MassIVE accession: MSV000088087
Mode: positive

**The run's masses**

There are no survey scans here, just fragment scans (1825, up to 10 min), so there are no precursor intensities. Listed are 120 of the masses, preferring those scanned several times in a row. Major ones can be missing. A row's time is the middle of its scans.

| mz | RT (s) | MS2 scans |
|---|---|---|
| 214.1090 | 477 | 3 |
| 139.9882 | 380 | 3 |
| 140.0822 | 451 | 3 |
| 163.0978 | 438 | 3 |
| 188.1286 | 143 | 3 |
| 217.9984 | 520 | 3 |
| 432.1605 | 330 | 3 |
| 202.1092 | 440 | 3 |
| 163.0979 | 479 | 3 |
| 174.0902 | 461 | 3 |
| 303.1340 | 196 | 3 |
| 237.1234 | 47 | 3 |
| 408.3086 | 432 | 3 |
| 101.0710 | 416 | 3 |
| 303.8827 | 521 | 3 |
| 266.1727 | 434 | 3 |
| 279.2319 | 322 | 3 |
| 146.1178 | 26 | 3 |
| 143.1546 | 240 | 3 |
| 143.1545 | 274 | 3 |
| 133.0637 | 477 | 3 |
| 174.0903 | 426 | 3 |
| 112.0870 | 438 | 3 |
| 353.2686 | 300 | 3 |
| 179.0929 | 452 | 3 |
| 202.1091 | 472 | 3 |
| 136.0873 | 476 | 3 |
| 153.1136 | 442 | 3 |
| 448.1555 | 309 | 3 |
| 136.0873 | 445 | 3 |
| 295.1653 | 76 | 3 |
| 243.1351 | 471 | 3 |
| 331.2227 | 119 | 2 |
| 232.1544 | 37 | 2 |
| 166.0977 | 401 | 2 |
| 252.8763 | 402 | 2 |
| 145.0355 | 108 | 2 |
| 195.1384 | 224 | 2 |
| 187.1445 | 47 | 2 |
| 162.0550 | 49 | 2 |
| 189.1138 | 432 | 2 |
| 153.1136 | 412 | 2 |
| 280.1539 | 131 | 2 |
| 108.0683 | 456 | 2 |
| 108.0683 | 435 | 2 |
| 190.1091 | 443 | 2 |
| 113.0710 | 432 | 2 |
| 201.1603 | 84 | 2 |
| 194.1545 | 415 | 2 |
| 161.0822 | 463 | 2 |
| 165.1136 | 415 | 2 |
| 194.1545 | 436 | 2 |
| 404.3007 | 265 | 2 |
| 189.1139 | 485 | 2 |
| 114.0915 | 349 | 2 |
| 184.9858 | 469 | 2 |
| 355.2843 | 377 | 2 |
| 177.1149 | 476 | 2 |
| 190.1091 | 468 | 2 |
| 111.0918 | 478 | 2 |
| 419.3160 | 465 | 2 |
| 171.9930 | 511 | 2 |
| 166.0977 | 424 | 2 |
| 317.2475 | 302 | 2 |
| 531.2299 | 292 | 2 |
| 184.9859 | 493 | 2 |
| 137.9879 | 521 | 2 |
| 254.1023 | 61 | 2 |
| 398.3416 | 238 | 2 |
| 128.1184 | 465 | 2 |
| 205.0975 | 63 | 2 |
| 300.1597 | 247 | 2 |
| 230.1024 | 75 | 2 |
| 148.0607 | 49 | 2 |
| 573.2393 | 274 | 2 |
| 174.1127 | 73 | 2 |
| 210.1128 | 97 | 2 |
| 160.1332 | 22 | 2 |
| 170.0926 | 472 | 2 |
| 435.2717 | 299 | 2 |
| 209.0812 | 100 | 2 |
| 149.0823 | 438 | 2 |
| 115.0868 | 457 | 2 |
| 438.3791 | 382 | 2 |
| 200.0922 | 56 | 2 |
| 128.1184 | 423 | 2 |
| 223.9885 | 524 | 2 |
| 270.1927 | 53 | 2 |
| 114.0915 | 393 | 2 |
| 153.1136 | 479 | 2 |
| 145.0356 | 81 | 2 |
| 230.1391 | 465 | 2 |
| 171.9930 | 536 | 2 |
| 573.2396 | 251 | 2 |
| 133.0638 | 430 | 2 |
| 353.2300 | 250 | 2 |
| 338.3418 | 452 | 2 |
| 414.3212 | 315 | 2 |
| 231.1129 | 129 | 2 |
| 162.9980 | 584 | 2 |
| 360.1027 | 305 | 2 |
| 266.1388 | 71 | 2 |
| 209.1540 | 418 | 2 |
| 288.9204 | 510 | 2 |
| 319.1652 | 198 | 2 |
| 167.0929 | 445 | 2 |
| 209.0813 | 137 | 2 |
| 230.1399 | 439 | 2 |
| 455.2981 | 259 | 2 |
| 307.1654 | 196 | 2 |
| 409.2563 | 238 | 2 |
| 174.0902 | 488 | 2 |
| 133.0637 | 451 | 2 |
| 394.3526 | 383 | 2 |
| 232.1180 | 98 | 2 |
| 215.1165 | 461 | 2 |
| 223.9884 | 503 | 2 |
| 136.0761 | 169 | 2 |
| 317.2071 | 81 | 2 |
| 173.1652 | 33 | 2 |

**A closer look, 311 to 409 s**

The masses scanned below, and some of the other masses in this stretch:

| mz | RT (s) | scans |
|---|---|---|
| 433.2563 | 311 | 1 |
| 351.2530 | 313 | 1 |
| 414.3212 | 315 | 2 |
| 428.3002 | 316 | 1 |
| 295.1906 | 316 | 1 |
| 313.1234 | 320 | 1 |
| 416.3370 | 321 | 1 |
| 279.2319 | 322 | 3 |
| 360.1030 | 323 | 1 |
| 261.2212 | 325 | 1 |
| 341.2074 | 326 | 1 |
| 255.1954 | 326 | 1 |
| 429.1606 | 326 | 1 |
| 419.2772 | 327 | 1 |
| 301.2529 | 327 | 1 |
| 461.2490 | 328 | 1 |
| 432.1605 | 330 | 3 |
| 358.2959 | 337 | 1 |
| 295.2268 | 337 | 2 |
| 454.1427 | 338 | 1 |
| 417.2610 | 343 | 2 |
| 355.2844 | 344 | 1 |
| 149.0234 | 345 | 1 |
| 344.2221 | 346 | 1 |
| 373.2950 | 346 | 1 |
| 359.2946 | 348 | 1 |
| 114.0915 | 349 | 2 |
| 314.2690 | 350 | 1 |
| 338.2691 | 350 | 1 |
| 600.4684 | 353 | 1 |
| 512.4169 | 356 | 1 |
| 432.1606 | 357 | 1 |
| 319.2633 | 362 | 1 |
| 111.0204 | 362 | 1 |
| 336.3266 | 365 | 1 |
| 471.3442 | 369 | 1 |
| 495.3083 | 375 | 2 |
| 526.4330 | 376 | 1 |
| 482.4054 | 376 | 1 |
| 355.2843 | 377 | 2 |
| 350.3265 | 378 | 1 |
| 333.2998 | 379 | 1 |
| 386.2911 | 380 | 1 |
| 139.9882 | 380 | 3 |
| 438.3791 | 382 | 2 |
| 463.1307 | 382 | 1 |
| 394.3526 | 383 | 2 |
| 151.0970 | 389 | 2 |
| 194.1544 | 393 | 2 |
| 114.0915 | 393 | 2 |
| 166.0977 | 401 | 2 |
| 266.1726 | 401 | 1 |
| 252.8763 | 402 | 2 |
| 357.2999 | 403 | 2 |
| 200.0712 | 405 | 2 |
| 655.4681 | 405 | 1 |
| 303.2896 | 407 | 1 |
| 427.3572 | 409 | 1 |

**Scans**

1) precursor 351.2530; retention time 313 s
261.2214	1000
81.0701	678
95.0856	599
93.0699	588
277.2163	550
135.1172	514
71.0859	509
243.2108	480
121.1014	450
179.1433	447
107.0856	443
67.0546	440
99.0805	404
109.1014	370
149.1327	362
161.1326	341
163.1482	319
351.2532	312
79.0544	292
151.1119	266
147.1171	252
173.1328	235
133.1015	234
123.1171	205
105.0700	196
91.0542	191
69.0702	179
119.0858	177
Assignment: Ion formula C21H35O4+; adduct and structure open. Confidence 0.99.
Peaks: m/z 351.2532 precursor | m/z 277.2163 C18H29O2+ | m/z 261.2214 C18H29O+ | m/z 243.2108 C18H27+ | m/z 179.1433 C12H19O+ | m/z 173.1328 C13H17+ | m/z 163.1482 C12H19+ | m/z 161.1326 C12H17+ | m/z 151.1119 C10H15O+ | m/z 149.1327 C11H17+ | m/z 147.1171 C11H15+ | m/z 135.1172 C10H15+ | m/z 133.1015 C10H13+ | m/z 123.1171 C9H15+ | m/z 121.1014 C9H13+ | m/z 119.0858 C9H11+ | m/z 109.1014 C8H13+ | m/z 107.0856 C8H11+ | m/z 105.0700 C8H9+ | m/z 99.0805 C6H11O+ | m/z 95.0856 C7H11+ | m/z 93.0699 C7H9+ | m/z 91.0542 C7H7+ | m/z 81.0701 C6H9+ | m/z 79.0544 C6H7+ | m/z 71.0859 C5H11+ | m/z 69.0702 C5H9+ | m/z 67.0546 C5H7+

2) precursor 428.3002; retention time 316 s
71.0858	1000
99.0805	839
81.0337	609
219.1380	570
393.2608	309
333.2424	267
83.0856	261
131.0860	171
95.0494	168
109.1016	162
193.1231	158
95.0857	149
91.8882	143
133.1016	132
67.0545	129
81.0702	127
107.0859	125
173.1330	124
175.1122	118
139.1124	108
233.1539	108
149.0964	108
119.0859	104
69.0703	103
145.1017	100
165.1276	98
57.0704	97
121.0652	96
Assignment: Likely formula C23H38O6 ([M+NH4]+, ion C23H42NO6+). Confidence 0.95.
Peaks: m/z 333.2424 C21H33O3+ | m/z 233.1539 C15H21O2+ | m/z 219.1380 C14H19O2+ | m/z 193.1231 C12H17O2+ | m/z 175.1122 C12H15O+ | m/z 173.1330 C13H17+ | m/z 165.1276 C11H17O+ | m/z 149.0964 C10H13O+ | m/z 145.1017 C11H13+ | m/z 139.1124 C9H15O+ | m/z 133.1016 C10H13+ | m/z 131.0860 C10H11+ | m/z 121.0652 C8H9O+ | m/z 119.0859 C9H11+ | m/z 109.1016 C8H13+ | m/z 107.0859 C8H11+ | m/z 99.0805 C6H11O+ | m/z 95.0857 C7H11+ | m/z 95.0494 C6H7O+ | m/z 83.0856 C6H11+ | m/z 81.0702 C6H9+ | m/z 81.0337 C5H5O+ | m/z 71.0858 C5H11+ | m/z 69.0703 C5H9+ | m/z 67.0545 C5H7+ | m/z 57.0704 C4H9+

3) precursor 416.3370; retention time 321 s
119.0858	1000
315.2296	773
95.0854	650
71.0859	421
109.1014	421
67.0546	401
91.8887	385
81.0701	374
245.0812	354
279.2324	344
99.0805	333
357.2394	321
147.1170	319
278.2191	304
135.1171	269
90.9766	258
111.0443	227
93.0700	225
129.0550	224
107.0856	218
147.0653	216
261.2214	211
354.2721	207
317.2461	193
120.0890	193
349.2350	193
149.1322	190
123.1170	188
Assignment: Ion formula probably C23H46NO5+. Confidence 0.53.
Peaks: m/z 149.1322 C11H17+ | m/z 147.1170 C11H15+ | m/z 147.0653 C6H11O4+ | m/z 135.1171 C10H15+ | m/z 129.0550 C6H9O3+ | m/z 123.1170 C9H15+ | m/z 119.0858 C9H11+ | m/z 111.0443 C6H7O2+ | m/z 109.1014 C8H13+ | m/z 107.0856 C8H11+ | m/z 99.0805 C6H11O+ | m/z 95.0854 C7H11+ | m/z 93.0700 C7H9+ | m/z 81.0701 C6H9+ | m/z 71.0859 C5H11+ | m/z 67.0546 C5H7+

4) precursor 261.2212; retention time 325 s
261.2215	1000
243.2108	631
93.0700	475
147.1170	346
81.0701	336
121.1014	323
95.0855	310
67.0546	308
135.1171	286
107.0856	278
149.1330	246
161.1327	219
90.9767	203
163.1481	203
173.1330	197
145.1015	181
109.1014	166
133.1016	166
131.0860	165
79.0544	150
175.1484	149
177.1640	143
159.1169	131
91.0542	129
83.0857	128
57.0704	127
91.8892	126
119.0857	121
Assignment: Ion formula C18H29O+; adduct and structure open. Confidence 1.00. Class: Fatty Acyls. May be an in-source fragment.
Peaks: m/z 261.2215 precursor | m/z 243.2108 C18H27+ | m/z 177.1640 C13H21+ | m/z 175.1484 C13H19+ | m/z 173.1330 C13H17+ | m/z 163.1481 C12H19+ | m/z 161.1327 C12H17+ | m/z 159.1169 C12H15+ | m/z 149.1330 C11H17+ | m/z 147.1170 C11H15+ | m/z 145.1015 C11H13+ | m/z 135.1171 C10H15+ | m/z 133.1016 C10H13+ | m/z 131.0860 C10H11+ | m/z 121.1014 C9H13+ | m/z 119.0857 C9H11+ | m/z 109.1014 C8H13+ | m/z 107.0856 C8H11+ | m/z 95.0855 C7H11+ | m/z 93.0700 C7H9+ | m/z 91.0542 C7H7+ | m/z 83.0857 C6H11+ | m/z 81.0701 C6H9+ | m/z 79.0544 C6H7+ | m/z 67.0546 C5H7+ | m/z 57.0704 C4H9+

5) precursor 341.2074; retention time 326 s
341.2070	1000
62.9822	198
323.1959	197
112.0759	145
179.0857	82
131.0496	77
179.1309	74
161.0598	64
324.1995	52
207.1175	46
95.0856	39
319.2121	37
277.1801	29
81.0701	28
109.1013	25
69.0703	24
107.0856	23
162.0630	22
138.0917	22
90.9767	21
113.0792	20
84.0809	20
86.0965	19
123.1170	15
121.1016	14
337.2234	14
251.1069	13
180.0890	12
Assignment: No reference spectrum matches. Formula: undetermined. Small ions: 138.0917 C8H12NO+, 123.1170 C9H15+, 121.1016 C9H13+, 112.0759 C6H10NO+, 109.1013 C8H13+, 107.0856 C8H11+, 95.0856 C7H11+, 86.0965 C5H12N+, 84.0809 C5H10N+, 81.0701 C6H9+, 69.0703 C5H9+.

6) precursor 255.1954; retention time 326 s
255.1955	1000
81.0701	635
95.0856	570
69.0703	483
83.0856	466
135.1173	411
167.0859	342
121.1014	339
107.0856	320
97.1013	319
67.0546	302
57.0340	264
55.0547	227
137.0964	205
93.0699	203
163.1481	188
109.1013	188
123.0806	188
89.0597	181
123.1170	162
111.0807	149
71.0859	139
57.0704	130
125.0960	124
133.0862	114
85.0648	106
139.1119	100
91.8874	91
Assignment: [M+H-H2O]+ of C15H28O4; a weak lead is 14-methoxy-14-oxotetradecanoic acid, COC(=O)CCCCCCCCCCCCC(=O)O or something close to it. Confidence 0.51.
Peaks: m/z 255.1955 precursor | m/z 163.1481 C12H19+ | m/z 139.1119 C9H15O+ | m/z 137.0964 C9H13O+ | m/z 135.1173 C10H15+ | m/z 125.0960 C8H13O+ | m/z 123.1170 C9H15+ | m/z 123.0806 C8H11O+ | m/z 121.1014 C9H13+ | m/z 111.0807 C7H11O+ | m/z 109.1013 C8H13+ | m/z 107.0856 C8H11+ | m/z 97.1013 C7H13+ | m/z 95.0856 C7H11+ | m/z 93.0699 C7H9+ | m/z 85.0648 C5H9O+ | m/z 83.0856 C6H11+ | m/z 81.0701 C6H9+ | m/z 71.0859 C5H11+ | m/z 69.0703 C5H9+ | m/z 67.0546 C5H7+ | m/z 57.0704 C4H9+ | m/z 57.0340 C3H5O+ | m/z 55.0547 C4H7+
Ranked candidates for C15H28O4 [M+H-H2O]+: 14-methoxy-14-oxotetradecanoic acid, COC(=O)CCCCCCCCCCCCC(=O)O: 37% | something else: 63%

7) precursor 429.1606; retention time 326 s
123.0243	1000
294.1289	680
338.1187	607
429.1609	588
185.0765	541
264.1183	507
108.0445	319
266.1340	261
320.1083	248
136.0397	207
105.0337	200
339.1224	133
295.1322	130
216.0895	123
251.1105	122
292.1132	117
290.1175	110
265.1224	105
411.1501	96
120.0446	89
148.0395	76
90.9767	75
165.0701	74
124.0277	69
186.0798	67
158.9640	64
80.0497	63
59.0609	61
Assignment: Formula C19H18F2N8O2 ([M+H]+), rings plus double bonds: 14. No structure assigned.
Peaks: m/z 429.1609 precursor | m/z 411.1501 C19H17F2N8O+ | m/z 338.1187 C13H14F2N7O2+ | m/z 251.1105 C12H13F2N4+ | m/z 216.0895 C7H11FN5O2+ | m/z 185.0765 C13H10F+ | m/z 148.0395 C8H6NO2+ | m/z 136.0397 C7H6NO2+ | m/z 123.0243 C7H4FO+ | m/z 120.0446 C7H6NO+ | m/z 108.0445 C6H6NO+ | m/z 105.0337 C7H5O+ | m/z 80.0497 C5H6N+ | m/z 59.0609 C2H7N2+

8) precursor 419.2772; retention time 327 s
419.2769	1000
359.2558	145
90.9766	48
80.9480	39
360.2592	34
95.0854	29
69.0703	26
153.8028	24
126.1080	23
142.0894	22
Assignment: Likely formula C23H40O5 ([M+Na]+, ion C23H40NaO5+). Confidence 0.93.
Peaks: m/z 419.2769 precursor | m/z 359.2558 C21H36NaO3+ | m/z 95.0854 C7H11+ | m/z 69.0703 C5H9+
Ranked candidates for C23H40O5 [M+Na]+: CCCCCC=CCC=CCCCCCCCC(=O)C(O)C(O)COC(C)=O: 4% | C=CCCCCCCCC(OC(C)=O)C1CC(OC(C)=O)C(CCCCC)O1: 3% | CC(=O)OCC(O)CC(=O)CCCCCCCC=CCC=CCCCCCO (in silico): 3% | something else: 90%

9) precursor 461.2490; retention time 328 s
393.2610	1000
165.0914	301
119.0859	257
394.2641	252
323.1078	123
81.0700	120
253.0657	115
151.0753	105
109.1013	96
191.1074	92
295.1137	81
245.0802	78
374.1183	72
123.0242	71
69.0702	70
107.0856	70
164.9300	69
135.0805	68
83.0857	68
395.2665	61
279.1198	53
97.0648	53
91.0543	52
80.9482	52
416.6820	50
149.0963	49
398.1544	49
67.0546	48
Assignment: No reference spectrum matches. Tentative formulas, best first: C21H37N2O9+ 0.18. Small ions: 165.0914 C10H13O2+, 135.0805 C9H11O+, 119.0859 C9H11+, 109.1013 C8H13+, 107.0856 C8H11+, 97.0648 C6H9O+, 91.0543 C7H7+, 83.0857 C6H11+, 81.0700 C6H9+, 69.0702 C5H9+.

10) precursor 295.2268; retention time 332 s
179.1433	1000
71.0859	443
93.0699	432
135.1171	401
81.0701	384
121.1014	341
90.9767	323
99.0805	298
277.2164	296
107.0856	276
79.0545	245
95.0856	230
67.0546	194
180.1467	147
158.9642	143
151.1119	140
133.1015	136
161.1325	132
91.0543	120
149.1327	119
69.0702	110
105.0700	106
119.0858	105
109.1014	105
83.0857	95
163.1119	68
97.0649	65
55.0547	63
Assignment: FA 18:3;O, C18H30O3, [M+H]+ (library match).
Peaks: m/z 277.2164 C18H29O2+ | m/z 179.1433 C12H19O+ | m/z 163.1119 C11H15O+ | m/z 161.1325 C12H17+ | m/z 151.1119 C10H15O+ | m/z 149.1327 C11H17+ | m/z 135.1171 C10H15+ | m/z 133.1015 C10H13+ | m/z 121.1014 C9H13+ | m/z 119.0858 C9H11+ | m/z 109.1014 C8H13+ | m/z 107.0856 C8H11+ | m/z 105.0700 C8H9+ | m/z 99.0805 C6H11O+ | m/z 97.0649 C6H9O+ | m/z 95.0856 C7H11+ | m/z 93.0699 C7H9+ | m/z 91.0543 C7H7+ | m/z 83.0857 C6H11+ | m/z 81.0701 C6H9+ | m/z 79.0545 C6H7+ | m/z 71.0859 C5H11+ | m/z 69.0702 C5H9+ | m/z 67.0546 C5H7+ | m/z 55.0547 C4H7+

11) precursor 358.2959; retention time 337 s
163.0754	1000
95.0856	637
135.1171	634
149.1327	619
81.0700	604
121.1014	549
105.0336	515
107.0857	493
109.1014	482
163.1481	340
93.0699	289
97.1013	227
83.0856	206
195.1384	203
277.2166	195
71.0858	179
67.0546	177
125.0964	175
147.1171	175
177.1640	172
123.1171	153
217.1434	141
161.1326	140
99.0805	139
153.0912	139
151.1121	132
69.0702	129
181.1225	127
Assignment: Ion formula probably C20H40NO4+. Confidence 0.78.
Peaks: m/z 277.2166 C18H29O2+ | m/z 217.1434 C11H21O4+ | m/z 195.1384 C12H19O2+ | m/z 181.1225 C11H17O2+ | m/z 177.1640 C13H21+ | m/z 163.1481 C12H19+ | m/z 163.0754 C10H11O2+ | m/z 161.1326 C12H17+ | m/z 153.0912 C9H13O2+ | m/z 151.1121 C10H15O+ | m/z 149.1327 C11H17+ | m/z 147.1171 C11H15+ | m/z 135.1171 C10H15+ | m/z 125.0964 C8H13O+ | m/z 123.1171 C9H15+ | m/z 121.1014 C9H13+ | m/z 109.1014 C8H13+ | m/z 107.0857 C8H11+ | m/z 105.0336 C7H5O+ | m/z 99.0805 C6H11O+ | m/z 97.1013 C7H13+ | m/z 95.0856 C7H11+ | m/z 93.0699 C7H9+ | m/z 83.0856 C6H11+ | m/z 81.0700 C6H9+ | m/z 71.0858 C5H11+ | m/z 69.0702 C5H9+ | m/z 67.0546 C5H7+

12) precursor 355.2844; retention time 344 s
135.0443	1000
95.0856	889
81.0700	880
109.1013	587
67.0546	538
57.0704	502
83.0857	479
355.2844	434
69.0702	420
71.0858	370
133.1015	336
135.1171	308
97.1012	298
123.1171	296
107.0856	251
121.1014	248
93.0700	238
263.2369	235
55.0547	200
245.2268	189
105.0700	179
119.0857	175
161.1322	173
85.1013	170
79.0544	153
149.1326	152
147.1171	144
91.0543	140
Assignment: Likely formula C21H38O4 ([M+H]+, ion C21H39O4+). Confidence 0.94. Class: Fatty Acyls.
Peaks: m/z 355.2844 precursor | m/z 263.2369 C18H31O+ | m/z 245.2268 C18H29+ | m/z 161.1322 C12H17+ | m/z 149.1326 C11H17+ | m/z 147.1171 C11H15+ | m/z 135.1171 C10H15+ | m/z 135.0443 C8H7O2+ | m/z 133.1015 C10H13+ | m/z 123.1171 C9H15+ | m/z 121.1014 C9H13+ | m/z 119.0857 C9H11+ | m/z 109.1013 C8H13+ | m/z 107.0856 C8H11+ | m/z 105.0700 C8H9+ | m/z 97.1012 C7H13+ | m/z 95.0856 C7H11+ | m/z 93.0700 C7H9+ | m/z 91.0543 C7H7+ | m/z 85.1013 C6H13+ | m/z 83.0857 C6H11+ | m/z 81.0700 C6H9+ | m/z 79.0544 C6H7+ | m/z 71.0858 C5H11+ | m/z 69.0702 C5H9+ | m/z 67.0546 C5H7+ | m/z 57.0704 C4H9+ | m/z 55.0547 C4H7+

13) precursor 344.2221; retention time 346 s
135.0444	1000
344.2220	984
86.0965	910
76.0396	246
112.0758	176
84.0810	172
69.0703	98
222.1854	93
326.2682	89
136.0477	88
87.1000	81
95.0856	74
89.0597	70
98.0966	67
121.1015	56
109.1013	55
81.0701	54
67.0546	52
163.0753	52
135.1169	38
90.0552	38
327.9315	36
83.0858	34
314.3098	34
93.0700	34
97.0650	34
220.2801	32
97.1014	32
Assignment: Likely formula C21H29NO3 ([M+H]+, ion C21H30NO3+). Confidence 0.97.
Peaks: m/z 344.2220 precursor | m/z 222.1854 C14H24NO+ | m/z 163.0753 C10H11O2+ | m/z 135.0444 C8H7O2+ | m/z 121.1015 C9H13+ | m/z 112.0758 C6H10NO+ | m/z 109.1013 C8H13+ | m/z 98.0966 C6H12N+ | m/z 95.0856 C7H11+ | m/z 86.0965 C5H12N+ | m/z 84.0810 C5H10N+ | m/z 81.0701 C6H9+ | m/z 76.0396 C2H6NO2+ | m/z 69.0703 C5H9+ | m/z 67.0546 C5H7+

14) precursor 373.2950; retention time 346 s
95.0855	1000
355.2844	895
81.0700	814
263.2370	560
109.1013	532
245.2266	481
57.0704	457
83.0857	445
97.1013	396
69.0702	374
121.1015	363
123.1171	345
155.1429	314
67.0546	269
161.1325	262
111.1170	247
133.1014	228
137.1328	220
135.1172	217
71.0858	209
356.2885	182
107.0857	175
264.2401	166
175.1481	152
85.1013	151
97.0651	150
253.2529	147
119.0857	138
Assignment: Probably MG 18:1;O, C21H40O5, as [M+H]+. Confidence 0.89.
Peaks: m/z 355.2844 C21H39O4+ | m/z 263.2370 C18H31O+ | m/z 253.2529 C17H33O+ | m/z 245.2266 C18H29+ | m/z 175.1481 C13H19+ | m/z 161.1325 C12H17+ | m/z 155.1429 C10H19O+ | m/z 137.1328 C10H17+ | m/z 135.1172 C10H15+ | m/z 133.1014 C10H13+ | m/z 123.1171 C9H15+ | m/z 121.1015 C9H13+ | m/z 119.0857 C9H11+ | m/z 111.1170 C8H15+ | m/z 109.1013 C8H13+ | m/z 107.0857 C8H11+ | m/z 97.1013 C7H13+ | m/z 97.0651 C6H9O+ | m/z 95.0855 C7H11+ | m/z 85.1013 C6H13+ | m/z 83.0857 C6H11+ | m/z 81.0700 C6H9+ | m/z 71.0858 C5H11+ | m/z 69.0702 C5H9+ | m/z 67.0546 C5H7+ | m/z 57.0704 C4H9+

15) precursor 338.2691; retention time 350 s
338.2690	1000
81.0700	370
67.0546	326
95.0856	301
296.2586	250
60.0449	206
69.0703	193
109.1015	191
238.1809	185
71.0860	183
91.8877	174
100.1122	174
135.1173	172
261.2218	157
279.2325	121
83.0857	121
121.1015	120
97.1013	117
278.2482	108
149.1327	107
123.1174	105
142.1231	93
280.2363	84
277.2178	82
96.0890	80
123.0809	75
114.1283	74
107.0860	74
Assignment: Ion formula C20H36NO3+; adduct and structure open. Confidence 1.00.
Peaks: m/z 338.2690 precursor | m/z 296.2586 C18H34NO2+ | m/z 279.2325 C18H31O2+ | m/z 278.2482 C18H32NO+ | m/z 261.2218 C18H29O+ | m/z 238.1809 C14H24NO2+ | m/z 149.1327 C11H17+ | m/z 142.1231 C8H16NO+ | m/z 135.1173 C10H15+ | m/z 123.1174 C9H15+ | m/z 123.0809 C8H11O+ | m/z 121.1015 C9H13+ | m/z 114.1283 C7H16N+ | m/z 109.1015 C8H13+ | m/z 107.0860 C8H11+ | m/z 100.1122 C6H14N+ | m/z 97.1013 C7H13+ | m/z 95.0856 C7H11+ | m/z 83.0857 C6H11+ | m/z 81.0700 C6H9+ | m/z 71.0860 C5H11+ | m/z 69.0703 C5H9+ | m/z 67.0546 C5H7+ | m/z 60.0449 C2H6NO+

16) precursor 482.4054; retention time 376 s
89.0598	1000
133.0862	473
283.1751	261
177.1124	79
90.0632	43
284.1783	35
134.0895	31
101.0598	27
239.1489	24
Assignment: Likely formula C25H52O7 ([M+NH4]+, ion C25H56NO7+). Confidence 0.92. Class: Organooxygen compounds.
Peaks: m/z 283.1751 C12H27O7+
Ranked candidates for C25H52O7 [M+NH4]+: CCCCCCCCCCCCCOCCOCCOCCOCCOCCOCCO: 28% | CCCCCCCCCCCC(C)OCCOCCOCCOCCOCCOCCO (in silico): 6% | something else: 66%

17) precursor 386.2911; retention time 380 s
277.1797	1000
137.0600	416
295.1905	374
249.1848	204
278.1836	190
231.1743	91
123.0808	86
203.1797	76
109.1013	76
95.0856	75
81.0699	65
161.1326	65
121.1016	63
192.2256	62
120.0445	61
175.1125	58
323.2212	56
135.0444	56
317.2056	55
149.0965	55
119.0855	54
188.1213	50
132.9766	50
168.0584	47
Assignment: Ion formula probably C21H40NO5+. Some main peaks are unassigned, so the spectrum may be mixed.

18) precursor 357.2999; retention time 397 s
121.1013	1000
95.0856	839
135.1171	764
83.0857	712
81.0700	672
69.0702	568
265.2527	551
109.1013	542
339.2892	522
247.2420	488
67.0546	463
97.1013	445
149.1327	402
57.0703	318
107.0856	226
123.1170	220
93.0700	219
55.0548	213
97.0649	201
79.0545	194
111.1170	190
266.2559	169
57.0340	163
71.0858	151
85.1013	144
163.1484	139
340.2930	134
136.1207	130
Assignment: [M+H]+ of MG 18:1, C21H40O4; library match, given at the level the spectrum supports. The chain is known only by its carbons and double bonds.
Peaks: m/z 339.2892 C21H39O3+ | m/z 265.2527 C18H33O+ | m/z 247.2420 C18H31+ | m/z 163.1484 C12H19+ | m/z 149.1327 C11H17+ | m/z 135.1171 C10H15+ | m/z 123.1170 C9H15+ | m/z 121.1013 C9H13+ | m/z 111.1170 C8H15+ | m/z 109.1013 C8H13+ | m/z 107.0856 C8H11+ | m/z 97.1013 C7H13+ | m/z 97.0649 C6H9O+ | m/z 95.0856 C7H11+ | m/z 93.0700 C7H9+ | m/z 85.1013 C6H13+ | m/z 83.0857 C6H11+ | m/z 81.0700 C6H9+ | m/z 79.0545 C6H7+ | m/z 71.0858 C5H11+ | m/z 69.0702 C5H9+ | m/z 67.0546 C5H7+ | m/z 57.0703 C4H9+ | m/z 57.0340 C3H5O+ | m/z 55.0548 C4H7+

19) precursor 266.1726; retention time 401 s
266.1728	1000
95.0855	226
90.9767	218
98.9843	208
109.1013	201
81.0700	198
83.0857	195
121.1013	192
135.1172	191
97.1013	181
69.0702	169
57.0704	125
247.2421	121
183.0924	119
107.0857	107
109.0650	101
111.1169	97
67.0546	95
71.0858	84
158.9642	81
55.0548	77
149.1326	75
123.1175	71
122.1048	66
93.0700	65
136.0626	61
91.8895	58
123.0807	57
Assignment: Ion formula C13H25NNaO3+; adduct and structure open. Another ion of the same compound would help confirm this. Confidence 0.92.
Peaks: m/z 266.1728 precursor | m/z 149.1326 C11H17+ | m/z 135.1172 C10H15+ | m/z 123.1175 C9H15+ | m/z 123.0807 C8H11O+ | m/z 121.1013 C9H13+ | m/z 111.1169 C8H15+ | m/z 109.1013 C8H13+ | m/z 109.0650 C7H9O+ | m/z 107.0857 C8H11+ | m/z 97.1013 C7H13+ | m/z 95.0855 C7H11+ | m/z 93.0700 C7H9+ | m/z 83.0857 C6H11+ | m/z 81.0700 C6H9+ | m/z 71.0858 C5H11+ | m/z 69.0702 C5H9+ | m/z 67.0546 C5H7+ | m/z 57.0704 C4H9+ | m/z 55.0548 C4H7+

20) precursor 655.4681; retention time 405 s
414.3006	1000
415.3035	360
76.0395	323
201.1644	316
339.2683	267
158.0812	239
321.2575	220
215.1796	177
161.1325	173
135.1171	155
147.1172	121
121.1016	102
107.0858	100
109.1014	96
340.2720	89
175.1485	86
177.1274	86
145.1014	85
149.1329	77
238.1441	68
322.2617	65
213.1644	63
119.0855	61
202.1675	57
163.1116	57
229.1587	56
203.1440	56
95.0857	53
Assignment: Likely formula C39H59NO6 ([M+NH4]+, ion C39H63N2O6+). Confidence 0.78.
Peaks: m/z 414.3006 C26H40NO3+ | m/z 339.2683 C24H35O+ | m/z 321.2575 C24H33+ | m/z 238.1441 C13H20NO3+ | m/z 229.1587 C16H21O+ | m/z 215.1796 C16H23+ | m/z 213.1644 C16H21+ | m/z 203.1440 C14H19O+ | m/z 201.1644 C15H21+ | m/z 177.1274 C12H17O+ | m/z 175.1485 C13H19+ | m/z 163.1116 C11H15O+ | m/z 161.1325 C12H17+ | m/z 158.0812 C7H12NO3+ | m/z 149.1329 C11H17+ | m/z 147.1172 C11H15+ | m/z 145.1014 C11H13+ | m/z 135.1171 C10H15+ | m/z 121.1016 C9H13+ | m/z 119.0855 C9H11+ | m/z 109.1014 C8H13+ | m/z 107.0858 C8H11+ | m/z 95.0857 C7H11+ | m/z 76.0395 C2H6NO2+
Ranked candidates for C39H59NO6 [M+NH4]+: CC(C)Cc1ccc(C(C)C(=O)OC2CCC3(C)C(C2)CC(O)C2C3CCC3(C)C(C(C)CCC(=O)NCC(=O)O)CCC23)cc1 (in silico): 10% | CC(C)Cc1ccc(C(C)C(=O)OC2CC3CC(O)CCC3(C)C3CCC4(C)C(C(C)CCC(=O)NCC(=O)O)CCC4C23)cc1 (in silico): 4% | something else: 86%

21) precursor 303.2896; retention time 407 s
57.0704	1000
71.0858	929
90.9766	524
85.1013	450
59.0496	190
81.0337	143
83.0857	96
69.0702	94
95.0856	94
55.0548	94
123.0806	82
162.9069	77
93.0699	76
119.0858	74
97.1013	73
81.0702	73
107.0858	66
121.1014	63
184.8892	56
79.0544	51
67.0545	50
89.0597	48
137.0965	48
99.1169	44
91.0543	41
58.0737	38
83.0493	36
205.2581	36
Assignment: Likely formula C18H38O3 ([M+H]+, ion C18H39O3+). Confidence 0.93.
Peaks: m/z 121.1014 C9H13+ | m/z 107.0858 C8H11+ | m/z 99.1169 C7H15+ | m/z 97.1013 C7H13+ | m/z 95.0856 C7H11+ | m/z 93.0699 C7H9+ | m/z 85.1013 C6H13+ | m/z 83.0857 C6H11+ | m/z 81.0702 C6H9+ | m/z 79.0544 C6H7+ | m/z 71.0858 C5H11+ | m/z 69.0702 C5H9+ | m/z 67.0545 C5H7+ | m/z 59.0496 C3H7O+ | m/z 57.0704 C4H9+ | m/z 55.0548 C4H7+

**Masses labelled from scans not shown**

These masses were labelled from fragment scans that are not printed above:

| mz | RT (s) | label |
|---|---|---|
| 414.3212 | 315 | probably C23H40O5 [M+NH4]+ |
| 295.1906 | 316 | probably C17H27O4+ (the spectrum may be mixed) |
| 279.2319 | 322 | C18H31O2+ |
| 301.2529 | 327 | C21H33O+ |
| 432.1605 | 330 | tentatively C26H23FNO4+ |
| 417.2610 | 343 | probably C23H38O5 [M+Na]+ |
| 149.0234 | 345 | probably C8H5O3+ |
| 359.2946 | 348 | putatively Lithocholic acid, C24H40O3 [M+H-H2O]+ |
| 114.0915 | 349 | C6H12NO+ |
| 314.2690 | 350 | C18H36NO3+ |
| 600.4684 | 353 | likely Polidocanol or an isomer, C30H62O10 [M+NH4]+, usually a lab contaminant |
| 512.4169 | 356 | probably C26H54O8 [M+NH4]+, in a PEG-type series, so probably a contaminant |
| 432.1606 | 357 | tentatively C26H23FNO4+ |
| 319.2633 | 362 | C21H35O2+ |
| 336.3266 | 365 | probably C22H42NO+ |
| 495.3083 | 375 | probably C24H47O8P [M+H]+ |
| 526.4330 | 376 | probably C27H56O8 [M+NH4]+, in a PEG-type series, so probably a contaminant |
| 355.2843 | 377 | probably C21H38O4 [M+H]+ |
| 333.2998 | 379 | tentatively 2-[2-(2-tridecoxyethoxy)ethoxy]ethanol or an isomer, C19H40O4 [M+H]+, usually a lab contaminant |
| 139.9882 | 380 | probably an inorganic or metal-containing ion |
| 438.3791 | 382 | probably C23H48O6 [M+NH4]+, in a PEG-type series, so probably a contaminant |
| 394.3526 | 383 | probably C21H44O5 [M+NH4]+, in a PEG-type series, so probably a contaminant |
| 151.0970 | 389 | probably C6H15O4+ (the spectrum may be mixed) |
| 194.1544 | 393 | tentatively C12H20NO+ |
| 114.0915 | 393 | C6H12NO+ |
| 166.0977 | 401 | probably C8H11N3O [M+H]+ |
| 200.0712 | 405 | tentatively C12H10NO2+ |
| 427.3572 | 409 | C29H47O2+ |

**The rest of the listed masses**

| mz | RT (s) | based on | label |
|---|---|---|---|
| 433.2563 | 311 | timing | probably [M+Na]+ of the molecule that gives 428.3002 (C23H38O6) |
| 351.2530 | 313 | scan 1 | C21H35O4+ |
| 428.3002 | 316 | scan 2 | probably C23H38O6 [M+NH4]+ |
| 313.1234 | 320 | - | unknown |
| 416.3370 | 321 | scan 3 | tentatively C23H46NO5+ |
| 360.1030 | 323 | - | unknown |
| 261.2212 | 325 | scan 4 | C18H29O+ |
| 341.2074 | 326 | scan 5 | unknown |
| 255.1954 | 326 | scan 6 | tentatively 14-methoxy-14-oxotetradecanoic acid or an isomer, C15H28O4 [M+H-H2O]+ |
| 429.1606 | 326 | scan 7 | probably C19H18F2N8O2 [M+H]+ |
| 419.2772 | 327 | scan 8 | probably C23H40O5 [M+Na]+ |
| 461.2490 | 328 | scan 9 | unknown |
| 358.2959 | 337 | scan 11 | tentatively C20H40NO4+ |
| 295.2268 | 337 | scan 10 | putatively FA 18:3;O, C18H30O3 [M+H]+ |
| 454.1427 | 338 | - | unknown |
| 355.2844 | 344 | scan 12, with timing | probably [M+H-H2O]+ of the molecule that gives 373.2950 (likely MG 18:1;O) |
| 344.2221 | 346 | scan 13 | probably C21H29NO3 [M+H]+ |
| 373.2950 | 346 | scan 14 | likely MG 18:1;O, C21H40O5 [M+H]+ |
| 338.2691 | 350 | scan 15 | C20H36NO3+ |
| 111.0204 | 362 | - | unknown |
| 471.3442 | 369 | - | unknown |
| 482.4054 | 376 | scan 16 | probably C25H52O7 [M+NH4]+, in a PEG-type series, so probably a contaminant |
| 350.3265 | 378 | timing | probably [M+NH4]+ of the molecule that gives 333.2998 (tentatively 2-[2-(2-tridecoxyethoxy)ethoxy]ethanol or an isomer), usually a lab contaminant |
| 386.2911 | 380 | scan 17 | tentatively C21H40NO5+ (the spectrum may be mixed) |
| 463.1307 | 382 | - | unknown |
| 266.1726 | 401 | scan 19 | probably C13H25NNaO3+ |
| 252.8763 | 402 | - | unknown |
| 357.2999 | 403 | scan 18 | putatively MG 18:1, C21H40O4 [M+H]+ |
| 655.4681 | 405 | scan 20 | probably C39H59NO6 [M+NH4]+ |
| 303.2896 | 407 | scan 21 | probably C18H38O3 [M+H]+ |

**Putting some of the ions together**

- At 316 s, 2 masses probably come from one molecule, C23H38O6: 428.3002 [M+NH4]+ and 433.2563 [M+Na]+.
- At 346 s, 2 masses probably come from one molecule, likely MG 18:1;O (C21H40O5): 373.2950 [M+H]+ and 355.2844 [M+H-H2O]+.
- At 379 s, 2 masses probably come from one molecule, tentatively 2-[2-(2-tridecoxyethoxy)ethoxy]ethanol or an isomer (C19H40O4), usually a lab contaminant: 333.2998 [M+H]+ and 350.3265 [M+NH4]+.